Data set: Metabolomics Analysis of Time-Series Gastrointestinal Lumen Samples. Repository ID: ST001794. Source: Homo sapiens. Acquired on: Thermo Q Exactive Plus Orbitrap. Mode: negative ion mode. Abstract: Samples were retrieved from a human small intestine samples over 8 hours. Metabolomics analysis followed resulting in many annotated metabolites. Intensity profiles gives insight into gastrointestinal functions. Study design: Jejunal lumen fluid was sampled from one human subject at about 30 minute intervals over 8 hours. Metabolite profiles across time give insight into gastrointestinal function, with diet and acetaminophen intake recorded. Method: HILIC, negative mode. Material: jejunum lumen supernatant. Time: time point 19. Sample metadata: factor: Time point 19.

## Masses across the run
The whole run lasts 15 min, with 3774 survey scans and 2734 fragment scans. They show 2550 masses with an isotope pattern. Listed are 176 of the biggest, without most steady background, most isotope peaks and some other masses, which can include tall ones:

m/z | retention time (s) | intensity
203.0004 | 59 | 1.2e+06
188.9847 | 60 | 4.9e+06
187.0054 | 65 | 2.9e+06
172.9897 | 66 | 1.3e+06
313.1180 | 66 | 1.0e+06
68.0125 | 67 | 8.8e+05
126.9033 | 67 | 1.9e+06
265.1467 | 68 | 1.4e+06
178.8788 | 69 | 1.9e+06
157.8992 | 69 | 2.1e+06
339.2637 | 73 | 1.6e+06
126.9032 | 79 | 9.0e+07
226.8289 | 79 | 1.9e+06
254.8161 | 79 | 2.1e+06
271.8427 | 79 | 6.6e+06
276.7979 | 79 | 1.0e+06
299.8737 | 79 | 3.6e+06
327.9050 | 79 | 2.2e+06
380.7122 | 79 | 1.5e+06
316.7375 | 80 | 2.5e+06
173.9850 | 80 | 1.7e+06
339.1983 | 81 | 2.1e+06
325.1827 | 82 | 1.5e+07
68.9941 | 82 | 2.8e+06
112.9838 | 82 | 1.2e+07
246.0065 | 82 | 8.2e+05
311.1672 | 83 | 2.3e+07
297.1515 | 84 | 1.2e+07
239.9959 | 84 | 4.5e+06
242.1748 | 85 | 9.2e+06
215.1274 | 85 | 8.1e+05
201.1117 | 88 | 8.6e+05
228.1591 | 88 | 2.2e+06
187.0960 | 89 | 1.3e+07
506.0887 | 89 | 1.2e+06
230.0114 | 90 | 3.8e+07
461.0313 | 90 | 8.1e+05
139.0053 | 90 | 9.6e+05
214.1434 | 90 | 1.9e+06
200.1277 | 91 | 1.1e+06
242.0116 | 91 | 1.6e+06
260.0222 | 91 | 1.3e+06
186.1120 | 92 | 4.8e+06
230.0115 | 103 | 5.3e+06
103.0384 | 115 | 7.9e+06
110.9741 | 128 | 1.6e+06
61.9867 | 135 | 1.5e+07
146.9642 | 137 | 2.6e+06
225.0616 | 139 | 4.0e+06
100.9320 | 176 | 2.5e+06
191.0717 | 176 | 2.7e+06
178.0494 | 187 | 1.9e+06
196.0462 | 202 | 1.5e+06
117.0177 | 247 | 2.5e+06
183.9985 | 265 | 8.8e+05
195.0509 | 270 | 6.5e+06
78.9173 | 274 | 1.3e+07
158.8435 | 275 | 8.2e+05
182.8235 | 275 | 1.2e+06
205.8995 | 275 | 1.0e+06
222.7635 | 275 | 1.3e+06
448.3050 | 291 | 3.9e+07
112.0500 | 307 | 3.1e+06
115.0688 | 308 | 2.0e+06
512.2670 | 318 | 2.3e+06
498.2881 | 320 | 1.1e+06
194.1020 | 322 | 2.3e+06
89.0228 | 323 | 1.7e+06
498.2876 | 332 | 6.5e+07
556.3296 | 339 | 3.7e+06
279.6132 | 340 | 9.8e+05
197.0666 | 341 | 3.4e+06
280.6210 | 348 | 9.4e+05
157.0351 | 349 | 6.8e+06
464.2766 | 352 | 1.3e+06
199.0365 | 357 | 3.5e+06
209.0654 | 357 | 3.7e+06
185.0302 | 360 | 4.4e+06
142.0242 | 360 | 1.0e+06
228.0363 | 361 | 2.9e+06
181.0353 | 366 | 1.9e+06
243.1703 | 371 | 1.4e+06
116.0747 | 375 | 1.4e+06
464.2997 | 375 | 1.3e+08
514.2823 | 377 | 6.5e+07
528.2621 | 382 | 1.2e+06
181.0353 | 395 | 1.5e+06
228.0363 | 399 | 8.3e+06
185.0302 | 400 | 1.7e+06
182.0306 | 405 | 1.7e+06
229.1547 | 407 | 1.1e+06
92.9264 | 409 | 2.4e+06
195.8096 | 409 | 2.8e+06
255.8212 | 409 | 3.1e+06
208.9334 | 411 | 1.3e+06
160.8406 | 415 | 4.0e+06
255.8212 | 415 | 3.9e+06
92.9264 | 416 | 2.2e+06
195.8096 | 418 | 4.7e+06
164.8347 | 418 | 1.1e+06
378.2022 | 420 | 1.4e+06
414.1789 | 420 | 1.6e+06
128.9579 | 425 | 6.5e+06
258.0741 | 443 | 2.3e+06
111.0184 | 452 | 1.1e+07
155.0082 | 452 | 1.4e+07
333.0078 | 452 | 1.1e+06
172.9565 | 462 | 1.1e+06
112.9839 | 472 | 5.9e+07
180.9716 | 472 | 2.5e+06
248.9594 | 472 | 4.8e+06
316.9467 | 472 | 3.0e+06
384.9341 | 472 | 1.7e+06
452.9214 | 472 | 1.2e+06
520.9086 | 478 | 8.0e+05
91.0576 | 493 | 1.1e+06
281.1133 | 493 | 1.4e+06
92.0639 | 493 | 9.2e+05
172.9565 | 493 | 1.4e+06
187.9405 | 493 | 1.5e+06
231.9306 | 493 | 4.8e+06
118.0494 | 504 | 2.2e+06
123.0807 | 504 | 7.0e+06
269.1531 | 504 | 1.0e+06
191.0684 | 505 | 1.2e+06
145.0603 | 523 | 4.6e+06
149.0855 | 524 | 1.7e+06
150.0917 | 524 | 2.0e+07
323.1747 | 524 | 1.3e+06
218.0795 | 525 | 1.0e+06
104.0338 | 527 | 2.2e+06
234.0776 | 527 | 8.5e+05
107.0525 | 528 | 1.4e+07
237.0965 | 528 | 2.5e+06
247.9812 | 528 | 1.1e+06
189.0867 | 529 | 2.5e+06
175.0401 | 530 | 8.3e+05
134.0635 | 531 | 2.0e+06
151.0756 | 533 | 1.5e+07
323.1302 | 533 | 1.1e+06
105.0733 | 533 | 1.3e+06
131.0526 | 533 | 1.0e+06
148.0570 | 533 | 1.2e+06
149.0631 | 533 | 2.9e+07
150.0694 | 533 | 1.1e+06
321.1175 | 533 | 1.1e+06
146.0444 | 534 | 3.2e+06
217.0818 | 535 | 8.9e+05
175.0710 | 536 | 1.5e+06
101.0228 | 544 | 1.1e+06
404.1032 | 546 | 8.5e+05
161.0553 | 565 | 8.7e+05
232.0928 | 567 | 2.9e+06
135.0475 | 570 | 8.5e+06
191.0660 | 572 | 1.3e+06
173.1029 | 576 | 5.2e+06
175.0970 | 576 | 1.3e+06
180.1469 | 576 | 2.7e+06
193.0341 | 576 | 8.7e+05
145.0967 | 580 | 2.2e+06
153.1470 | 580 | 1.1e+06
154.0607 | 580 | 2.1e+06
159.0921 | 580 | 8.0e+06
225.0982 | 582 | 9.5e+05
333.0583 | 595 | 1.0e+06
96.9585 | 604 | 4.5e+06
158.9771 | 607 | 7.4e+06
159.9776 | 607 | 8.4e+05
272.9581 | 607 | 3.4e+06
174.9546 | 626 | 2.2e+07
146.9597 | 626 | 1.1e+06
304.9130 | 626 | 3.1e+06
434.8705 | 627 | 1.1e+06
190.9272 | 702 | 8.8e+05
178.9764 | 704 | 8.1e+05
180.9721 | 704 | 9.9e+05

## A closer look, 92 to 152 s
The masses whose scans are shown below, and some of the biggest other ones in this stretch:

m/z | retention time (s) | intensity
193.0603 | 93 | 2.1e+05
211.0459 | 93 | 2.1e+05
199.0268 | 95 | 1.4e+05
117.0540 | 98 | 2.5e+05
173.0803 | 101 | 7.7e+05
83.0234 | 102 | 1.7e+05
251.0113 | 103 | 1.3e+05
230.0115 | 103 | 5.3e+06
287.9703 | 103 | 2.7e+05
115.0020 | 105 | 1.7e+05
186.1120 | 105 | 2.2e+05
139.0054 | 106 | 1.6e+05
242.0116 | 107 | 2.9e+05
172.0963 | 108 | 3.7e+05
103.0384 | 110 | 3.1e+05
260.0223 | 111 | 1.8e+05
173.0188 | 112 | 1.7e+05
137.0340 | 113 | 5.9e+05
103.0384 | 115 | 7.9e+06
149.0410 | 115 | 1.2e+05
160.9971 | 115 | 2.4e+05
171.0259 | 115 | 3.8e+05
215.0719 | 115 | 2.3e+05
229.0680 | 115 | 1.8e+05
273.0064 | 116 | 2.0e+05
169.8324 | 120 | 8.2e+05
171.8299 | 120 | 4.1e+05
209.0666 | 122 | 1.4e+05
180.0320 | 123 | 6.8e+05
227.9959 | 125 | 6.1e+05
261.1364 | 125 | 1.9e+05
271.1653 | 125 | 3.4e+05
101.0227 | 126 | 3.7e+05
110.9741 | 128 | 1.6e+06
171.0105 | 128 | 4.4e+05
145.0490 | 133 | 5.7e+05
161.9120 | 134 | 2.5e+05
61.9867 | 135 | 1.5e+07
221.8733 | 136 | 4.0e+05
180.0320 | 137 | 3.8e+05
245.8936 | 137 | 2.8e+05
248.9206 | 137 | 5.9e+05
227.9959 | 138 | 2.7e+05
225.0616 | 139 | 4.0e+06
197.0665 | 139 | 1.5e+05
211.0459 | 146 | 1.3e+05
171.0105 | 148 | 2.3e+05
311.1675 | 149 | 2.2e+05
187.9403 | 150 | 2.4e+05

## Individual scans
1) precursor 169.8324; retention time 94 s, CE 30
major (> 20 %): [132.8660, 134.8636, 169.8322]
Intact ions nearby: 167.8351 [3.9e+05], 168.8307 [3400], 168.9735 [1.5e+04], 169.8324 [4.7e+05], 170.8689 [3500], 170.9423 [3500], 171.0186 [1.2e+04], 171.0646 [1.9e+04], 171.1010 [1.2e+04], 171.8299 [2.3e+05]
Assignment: Likely inorganic or metal-containing ion. A better scan would help confirm this.

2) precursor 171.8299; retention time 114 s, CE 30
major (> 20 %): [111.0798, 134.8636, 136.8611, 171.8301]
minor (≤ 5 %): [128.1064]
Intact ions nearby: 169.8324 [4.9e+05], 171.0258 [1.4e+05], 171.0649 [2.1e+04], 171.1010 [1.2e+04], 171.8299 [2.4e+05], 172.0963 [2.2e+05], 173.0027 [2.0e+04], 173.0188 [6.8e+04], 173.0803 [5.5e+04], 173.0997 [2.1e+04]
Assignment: Likely inorganic or metal-containing ion. The spectrum may be mixed.

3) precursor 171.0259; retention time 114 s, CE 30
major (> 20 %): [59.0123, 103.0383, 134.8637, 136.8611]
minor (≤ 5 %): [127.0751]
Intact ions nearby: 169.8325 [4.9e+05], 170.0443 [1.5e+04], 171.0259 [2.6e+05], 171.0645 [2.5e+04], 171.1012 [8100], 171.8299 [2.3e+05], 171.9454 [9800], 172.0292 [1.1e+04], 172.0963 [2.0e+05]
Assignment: Not annotated.

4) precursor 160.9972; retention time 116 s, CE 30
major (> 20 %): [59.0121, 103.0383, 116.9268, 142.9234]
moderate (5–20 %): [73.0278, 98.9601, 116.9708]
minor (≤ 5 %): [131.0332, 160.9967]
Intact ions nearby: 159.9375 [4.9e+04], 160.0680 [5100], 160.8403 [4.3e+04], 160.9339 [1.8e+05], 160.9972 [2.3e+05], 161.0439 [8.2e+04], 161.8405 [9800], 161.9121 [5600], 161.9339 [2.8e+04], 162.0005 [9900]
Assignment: No annotation. The spectrum may be mixed.

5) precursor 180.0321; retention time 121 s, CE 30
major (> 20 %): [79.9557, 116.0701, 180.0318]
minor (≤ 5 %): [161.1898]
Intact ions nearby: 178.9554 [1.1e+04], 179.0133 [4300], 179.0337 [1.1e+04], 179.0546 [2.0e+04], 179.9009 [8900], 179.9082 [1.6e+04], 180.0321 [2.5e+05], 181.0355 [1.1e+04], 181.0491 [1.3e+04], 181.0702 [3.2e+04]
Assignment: C5H10NO4S-; most likely C5H11NO4S as [M-H]-. No structure assigned. Likely class: Organic sulfonic acids and derivatives.
Ranked candidates for C5H11NO4S [M-H]-: Acamprosate, CC(=O)NCCCS(=O)(=O)O: 0.44 | 2-(propanoylamino)ethanesulfonic acid, CCC(=O)NCCS(=O)(=O)O: 0.09 | something else: 0.47
Peak formulas, by exact mass: m/z 180.0318 C5H10NO4S- (precursor) | m/z 116.0701 C5H10NO2- loss of O2S

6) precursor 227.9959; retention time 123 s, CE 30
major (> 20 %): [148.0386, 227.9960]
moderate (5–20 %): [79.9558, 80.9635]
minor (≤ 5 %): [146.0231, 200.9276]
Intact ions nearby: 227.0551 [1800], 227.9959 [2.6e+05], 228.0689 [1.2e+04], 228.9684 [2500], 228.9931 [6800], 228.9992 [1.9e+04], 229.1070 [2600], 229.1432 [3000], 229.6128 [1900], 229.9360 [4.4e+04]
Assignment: C8H6NO5S-; most likely C8H7NO5S as [M-H]-. No structure assigned.
Ranked candidates for C8H7NO5S [M-H]-: (2-oxo-1,3-dihydroindol-5-yl) hydrogen sulfate, O=C1Cc2cc(OS(=O)(=O)O)ccc2N1: 0.24 | (5-hydroxy-1H-indol-6-yl) hydrogen sulfate, O=S(=O)(O)Oc1cc2[nH]ccc2cc1O: 0.06 | 5,6-dihydroxyindole-1-sulfonic acid, O=S(=O)(O)n1ccc2cc(O)c(O)cc21: 0.05 | something else: 0.65
Peak formulas, by exact mass: m/z 227.9960 C8H6NO5S- (precursor) | m/z 148.0386 C8H6NO2- loss of SO3 | m/z 80.9635 HO3S-

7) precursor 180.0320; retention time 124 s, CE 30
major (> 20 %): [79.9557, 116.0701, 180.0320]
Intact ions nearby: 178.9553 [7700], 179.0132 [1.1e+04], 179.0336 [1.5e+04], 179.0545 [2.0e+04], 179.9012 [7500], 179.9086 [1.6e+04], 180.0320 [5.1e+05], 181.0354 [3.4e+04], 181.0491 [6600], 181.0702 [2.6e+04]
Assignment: C5H10NO4S-; most likely C5H11NO4S as [M-H]-. No structure assigned. Likely class: Organic sulfonic acids and derivatives.
Ranked candidates for C5H11NO4S [M-H]-: Acamprosate, CC(=O)NCCCS(=O)(=O)O: 0.44 | 2-(propanoylamino)ethanesulfonic acid, CCC(=O)NCCS(=O)(=O)O: 0.11 | something else: 0.45
Peak formulas, by exact mass: m/z 180.0320 C5H10NO4S- (precursor) | m/z 116.0701 C5H10NO2- loss of O2S

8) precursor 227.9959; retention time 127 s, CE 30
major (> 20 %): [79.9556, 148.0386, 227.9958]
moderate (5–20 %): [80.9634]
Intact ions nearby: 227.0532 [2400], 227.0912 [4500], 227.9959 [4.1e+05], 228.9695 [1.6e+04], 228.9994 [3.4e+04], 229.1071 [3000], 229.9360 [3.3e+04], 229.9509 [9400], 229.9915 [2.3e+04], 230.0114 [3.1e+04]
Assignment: C8H6NO5S-; most likely C8H7NO5S as [M-H]-. No structure assigned.
Ranked candidates for C8H7NO5S [M-H]-: (2-oxo-1,3-dihydroindol-5-yl) hydrogen sulfate, O=C1Cc2cc(OS(=O)(=O)O)ccc2N1: 0.24 | (5-hydroxy-1H-indol-6-yl) hydrogen sulfate, O=S(=O)(O)Oc1cc2[nH]ccc2cc1O: 0.06 | 5,6-dihydroxyindole-1-sulfonic acid, O=S(=O)(O)n1ccc2cc(O)c(O)cc21: 0.05 | something else: 0.65
Peak formulas, by exact mass: m/z 227.9958 C8H6NO5S- (precursor) | m/z 148.0386 C8H6NO2- loss of SO3 | m/z 80.9634 HO3S-

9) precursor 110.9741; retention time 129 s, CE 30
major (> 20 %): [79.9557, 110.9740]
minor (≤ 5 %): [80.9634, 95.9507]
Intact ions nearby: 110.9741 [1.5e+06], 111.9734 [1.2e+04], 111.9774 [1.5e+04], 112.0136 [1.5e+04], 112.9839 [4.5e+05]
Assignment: Likely inorganic or metal-containing ion.

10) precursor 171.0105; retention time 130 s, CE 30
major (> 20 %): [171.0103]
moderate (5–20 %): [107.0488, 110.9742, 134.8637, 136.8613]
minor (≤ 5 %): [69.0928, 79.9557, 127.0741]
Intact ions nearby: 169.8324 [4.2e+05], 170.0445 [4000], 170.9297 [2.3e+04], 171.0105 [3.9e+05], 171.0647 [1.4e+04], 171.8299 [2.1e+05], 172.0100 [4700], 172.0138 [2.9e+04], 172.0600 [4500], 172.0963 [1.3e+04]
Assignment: Composition C7H7O3S-; not identified further.

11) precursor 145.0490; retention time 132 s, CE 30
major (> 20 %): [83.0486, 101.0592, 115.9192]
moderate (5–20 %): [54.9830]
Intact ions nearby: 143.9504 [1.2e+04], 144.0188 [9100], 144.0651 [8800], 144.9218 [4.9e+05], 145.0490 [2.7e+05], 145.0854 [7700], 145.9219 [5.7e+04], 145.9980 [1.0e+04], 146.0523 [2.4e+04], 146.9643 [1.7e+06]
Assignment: Composition C6H9O4-; not identified further. Likely class: Fatty Acyls. The spectrum may be mixed.
Peak formulas, by exact mass: m/z 101.0592 C5H9O2- loss of CO2 | m/z 83.0486 C5H7O- loss of CH2O3

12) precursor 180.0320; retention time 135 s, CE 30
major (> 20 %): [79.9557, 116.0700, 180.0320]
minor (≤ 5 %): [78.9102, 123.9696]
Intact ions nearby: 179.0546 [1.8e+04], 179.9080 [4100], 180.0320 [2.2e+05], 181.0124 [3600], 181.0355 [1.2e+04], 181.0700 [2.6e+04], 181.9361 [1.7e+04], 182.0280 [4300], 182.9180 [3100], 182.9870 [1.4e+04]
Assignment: C5H10NO4S-; most likely C5H11NO4S as [M-H]-. No structure assigned.
Ranked candidates for C5H11NO4S [M-H]-: CC(C)C(N)C(=O)S(=O)(=O)O (in silico): 0.19 | diethylamino(oxo)methanesulfonic acid, CCN(CC)C(=O)S(=O)(=O)O: 0.05 | Acamprosate, CC(=O)NCCCS(=O)(=O)O: 0.04 | something else: 0.72
Peak formulas, by exact mass: m/z 180.0320 C5H10NO4S- (precursor) | m/z 116.0700 C5H10NO2- loss of O2S

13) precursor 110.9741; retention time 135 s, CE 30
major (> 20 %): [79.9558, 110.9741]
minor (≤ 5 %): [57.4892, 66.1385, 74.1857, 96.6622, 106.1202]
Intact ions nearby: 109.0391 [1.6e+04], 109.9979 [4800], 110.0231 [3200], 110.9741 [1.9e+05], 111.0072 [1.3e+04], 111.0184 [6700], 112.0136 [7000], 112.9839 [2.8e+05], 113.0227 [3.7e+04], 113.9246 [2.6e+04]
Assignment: [M-H]- of CH4O4S, probably Methyl bisulfate, COS(=O)(=O)O. Likely class: Organic sulfuric acids and derivatives. A better scan would help confirm this.
Ranked candidates for CH4O4S [M-H]-: Methyl bisulfate, COS(=O)(=O)O: 0.76 | something else: 0.24

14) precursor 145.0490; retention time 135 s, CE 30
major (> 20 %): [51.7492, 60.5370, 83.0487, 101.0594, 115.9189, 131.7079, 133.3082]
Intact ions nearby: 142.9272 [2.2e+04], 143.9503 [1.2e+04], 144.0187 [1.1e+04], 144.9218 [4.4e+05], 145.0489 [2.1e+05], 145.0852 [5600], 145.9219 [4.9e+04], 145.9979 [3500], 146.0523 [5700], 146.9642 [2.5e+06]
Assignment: Composition C6H9O4-; not identified further. Some main peaks are unassigned, so the spectrum may be mixed. The spectrum may be mixed.

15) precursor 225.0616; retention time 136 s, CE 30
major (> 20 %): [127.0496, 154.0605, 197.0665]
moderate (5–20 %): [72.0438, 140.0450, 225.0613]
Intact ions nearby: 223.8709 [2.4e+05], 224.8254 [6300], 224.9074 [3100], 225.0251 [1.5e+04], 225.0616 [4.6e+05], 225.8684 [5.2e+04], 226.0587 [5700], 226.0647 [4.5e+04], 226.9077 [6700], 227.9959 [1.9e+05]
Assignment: Composition C8H9N4O4-; not identified further. Likely class: Organonitrogen compounds.
Peak formulas, by exact mass: m/z 225.0613 C8H9N4O4- (precursor) | m/z 197.0665 C7H9N4O3- loss of CO | m/z 154.0605 C6H8N3O2- loss of C2HNO2 | m/z 140.0450 C5H6N3O2- loss of C3H3NO2 | m/z 127.0496 C5H7N2O2- loss of C3H2N2O2 | m/z 72.0438 C3H6NO-

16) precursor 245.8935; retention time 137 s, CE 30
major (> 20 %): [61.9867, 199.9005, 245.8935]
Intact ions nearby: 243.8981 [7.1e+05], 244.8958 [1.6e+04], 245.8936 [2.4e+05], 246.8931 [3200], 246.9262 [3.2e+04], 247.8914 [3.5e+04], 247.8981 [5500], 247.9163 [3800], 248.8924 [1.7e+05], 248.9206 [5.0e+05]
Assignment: Tentative composition C7H2BrClNO2-. Some main peaks are unassigned, so the spectrum may be mixed.

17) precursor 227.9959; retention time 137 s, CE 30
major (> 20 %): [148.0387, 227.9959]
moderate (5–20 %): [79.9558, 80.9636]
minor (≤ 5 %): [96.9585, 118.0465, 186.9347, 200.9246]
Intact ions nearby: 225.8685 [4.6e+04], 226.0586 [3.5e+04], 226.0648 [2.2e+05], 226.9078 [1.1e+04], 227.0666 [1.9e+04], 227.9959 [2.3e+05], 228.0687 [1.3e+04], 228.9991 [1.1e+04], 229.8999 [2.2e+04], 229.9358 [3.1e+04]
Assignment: C8H6NO5S-; most likely C8H7NO5S as [M-H]-. No structure assigned.
Ranked candidates for C8H7NO5S [M-H]-: (2-oxo-1,3-dihydroindol-5-yl) hydrogen sulfate, O=C1Cc2cc(OS(=O)(=O)O)ccc2N1: 0.24 | (5-hydroxy-1H-indol-6-yl) hydrogen sulfate, O=S(=O)(O)Oc1cc2[nH]ccc2cc1O: 0.06 | 5,6-dihydroxyindole-1-sulfonic acid, O=S(=O)(O)n1ccc2cc(O)c(O)cc21: 0.05 | something else: 0.65
Peak formulas, by exact mass: m/z 227.9959 C8H6NO5S- (precursor) | m/z 148.0387 C8H6NO2- loss of SO3 | m/z 96.9585 HO4S- | m/z 80.9636 HO3S-

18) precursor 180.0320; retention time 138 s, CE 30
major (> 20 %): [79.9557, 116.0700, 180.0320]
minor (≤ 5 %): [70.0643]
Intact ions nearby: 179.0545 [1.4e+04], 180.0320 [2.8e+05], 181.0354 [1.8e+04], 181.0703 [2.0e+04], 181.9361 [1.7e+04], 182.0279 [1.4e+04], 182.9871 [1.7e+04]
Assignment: C5H10NO4S-; most likely C5H11NO4S as [M-H]-. No structure assigned.
Ranked candidates for C5H11NO4S [M-H]-: CC(C)C(N)C(=O)S(=O)(=O)O (in silico): 0.19 | diethylamino(oxo)methanesulfonic acid, CCN(CC)C(=O)S(=O)(=O)O: 0.05 | Acamprosate, CC(=O)NCCCS(=O)(=O)O: 0.04 | something else: 0.72
Peak formulas, by exact mass: m/z 180.0320 C5H10NO4S- (precursor) | m/z 116.0700 C5H10NO2- loss of O2S | m/z 70.0643 C4H8N-

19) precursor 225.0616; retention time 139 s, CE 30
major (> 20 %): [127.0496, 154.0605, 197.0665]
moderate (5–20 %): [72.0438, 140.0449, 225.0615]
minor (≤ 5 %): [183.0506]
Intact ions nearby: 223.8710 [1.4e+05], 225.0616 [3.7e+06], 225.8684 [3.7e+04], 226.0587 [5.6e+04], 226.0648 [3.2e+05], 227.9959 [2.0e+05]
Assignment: Composition C8H9N4O4-; not identified further. Likely class: Organonitrogen compounds.
Peak formulas, by exact mass: m/z 225.0615 C8H9N4O4- (precursor) | m/z 197.0665 C7H9N4O3- loss of CO | m/z 154.0605 C6H8N3O2- loss of C2HNO2 | m/z 140.0449 C5H6N3O2- loss of C3H3NO2 | m/z 127.0496 C5H7N2O2- loss of C3H2N2O2 | m/z 72.0438 C3H6NO-

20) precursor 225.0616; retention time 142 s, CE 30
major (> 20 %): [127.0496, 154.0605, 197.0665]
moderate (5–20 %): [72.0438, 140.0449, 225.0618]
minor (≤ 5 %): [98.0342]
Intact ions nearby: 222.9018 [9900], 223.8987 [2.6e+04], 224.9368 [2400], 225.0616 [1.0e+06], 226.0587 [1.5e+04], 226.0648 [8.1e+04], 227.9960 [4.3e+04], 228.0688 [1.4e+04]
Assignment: Composition C8H9N4O4-; not identified further. Likely class: Organonitrogen compounds.
Peak formulas, by exact mass: m/z 225.0618 C8H9N4O4- (precursor) | m/z 197.0665 C7H9N4O3- loss of CO | m/z 154.0605 C6H8N3O2- loss of C2HNO2 | m/z 140.0449 C5H6N3O2- loss of C3H3NO2 | m/z 127.0496 C5H7N2O2- loss of C3H2N2O2 | m/z 72.0438 C3H6NO-

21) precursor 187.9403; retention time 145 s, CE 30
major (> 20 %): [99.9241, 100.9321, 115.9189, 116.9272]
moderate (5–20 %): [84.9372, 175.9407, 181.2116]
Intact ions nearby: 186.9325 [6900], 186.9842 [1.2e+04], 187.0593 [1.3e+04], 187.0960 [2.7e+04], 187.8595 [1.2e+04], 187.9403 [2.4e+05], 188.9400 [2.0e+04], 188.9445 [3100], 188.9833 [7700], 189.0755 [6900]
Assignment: Likely inorganic or metal-containing ion.

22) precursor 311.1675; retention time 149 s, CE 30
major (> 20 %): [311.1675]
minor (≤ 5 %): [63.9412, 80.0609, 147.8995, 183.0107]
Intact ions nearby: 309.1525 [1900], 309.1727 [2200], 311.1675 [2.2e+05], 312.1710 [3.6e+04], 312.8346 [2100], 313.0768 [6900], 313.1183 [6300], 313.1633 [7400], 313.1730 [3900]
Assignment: Tentative composition C17H27O3S-.
Ranked candidates for C17H28O3S [M-H]-: C11-LAS, CCCCCCC(CCCC)c1ccc(S(=O)(=O)O)cc1: 0.23 | 4-undecan-3-ylbenzenesulfonic acid, CCCCCCCCC(CC)c1ccc(S(=O)(=O)O)cc1: 0.05 | something else: 0.72
Peak formulas, by exact mass: m/z 311.1675 C17H27O3S- (precursor) | m/z 183.0107 C8H7O3S-

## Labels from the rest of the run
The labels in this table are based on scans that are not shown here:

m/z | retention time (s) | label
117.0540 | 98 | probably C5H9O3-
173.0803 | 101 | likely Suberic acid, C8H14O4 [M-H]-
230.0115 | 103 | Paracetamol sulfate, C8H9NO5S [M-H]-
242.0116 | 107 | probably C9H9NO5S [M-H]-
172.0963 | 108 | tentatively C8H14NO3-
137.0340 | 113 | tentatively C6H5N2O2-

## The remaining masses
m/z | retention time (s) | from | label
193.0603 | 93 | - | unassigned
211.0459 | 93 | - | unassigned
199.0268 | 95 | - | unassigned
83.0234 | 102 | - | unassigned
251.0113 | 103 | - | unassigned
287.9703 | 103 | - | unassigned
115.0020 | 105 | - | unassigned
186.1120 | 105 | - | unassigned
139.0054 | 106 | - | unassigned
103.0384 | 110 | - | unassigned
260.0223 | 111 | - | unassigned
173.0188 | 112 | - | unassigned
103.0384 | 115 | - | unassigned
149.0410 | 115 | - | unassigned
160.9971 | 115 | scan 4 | unassigned
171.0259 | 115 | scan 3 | unassigned
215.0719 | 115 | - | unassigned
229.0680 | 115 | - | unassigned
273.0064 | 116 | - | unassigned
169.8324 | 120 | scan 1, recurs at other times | probably an inorganic or metal-containing ion (perhaps background, or a peak's tail)
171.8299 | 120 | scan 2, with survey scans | probably an isotope peak of 169.8324
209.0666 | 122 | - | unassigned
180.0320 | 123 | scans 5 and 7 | probably C5H11NO4S [M-H]-
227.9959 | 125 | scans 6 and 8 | probably C8H7NO5S [M-H]-
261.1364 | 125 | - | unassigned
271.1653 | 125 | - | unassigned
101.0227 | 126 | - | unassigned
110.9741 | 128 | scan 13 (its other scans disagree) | likely Methyl bisulfate, CH4O4S [M-H]-
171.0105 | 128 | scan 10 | probably C7H7O3S-
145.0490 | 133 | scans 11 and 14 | C6H9O4- (the spectrum may be mixed)
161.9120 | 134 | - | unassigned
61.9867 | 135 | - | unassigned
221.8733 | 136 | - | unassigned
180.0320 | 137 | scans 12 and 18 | probably C5H11NO4S [M-H]-
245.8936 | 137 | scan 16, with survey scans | probably an isotope peak of 243.8981, and not the ion that its scan alone suggests
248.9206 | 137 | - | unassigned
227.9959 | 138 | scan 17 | probably C8H7NO5S [M-H]-
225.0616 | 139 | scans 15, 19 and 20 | C8H9N4O4-
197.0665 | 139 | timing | probably an in-source fragment of the molecule that gives 225.0616 (C8H9N4O4-)
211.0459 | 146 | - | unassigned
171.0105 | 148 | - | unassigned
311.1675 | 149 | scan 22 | tentatively C17H27O3S-
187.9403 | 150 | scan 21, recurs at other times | probably an inorganic or metal-containing ion (perhaps background, or a peak's tail)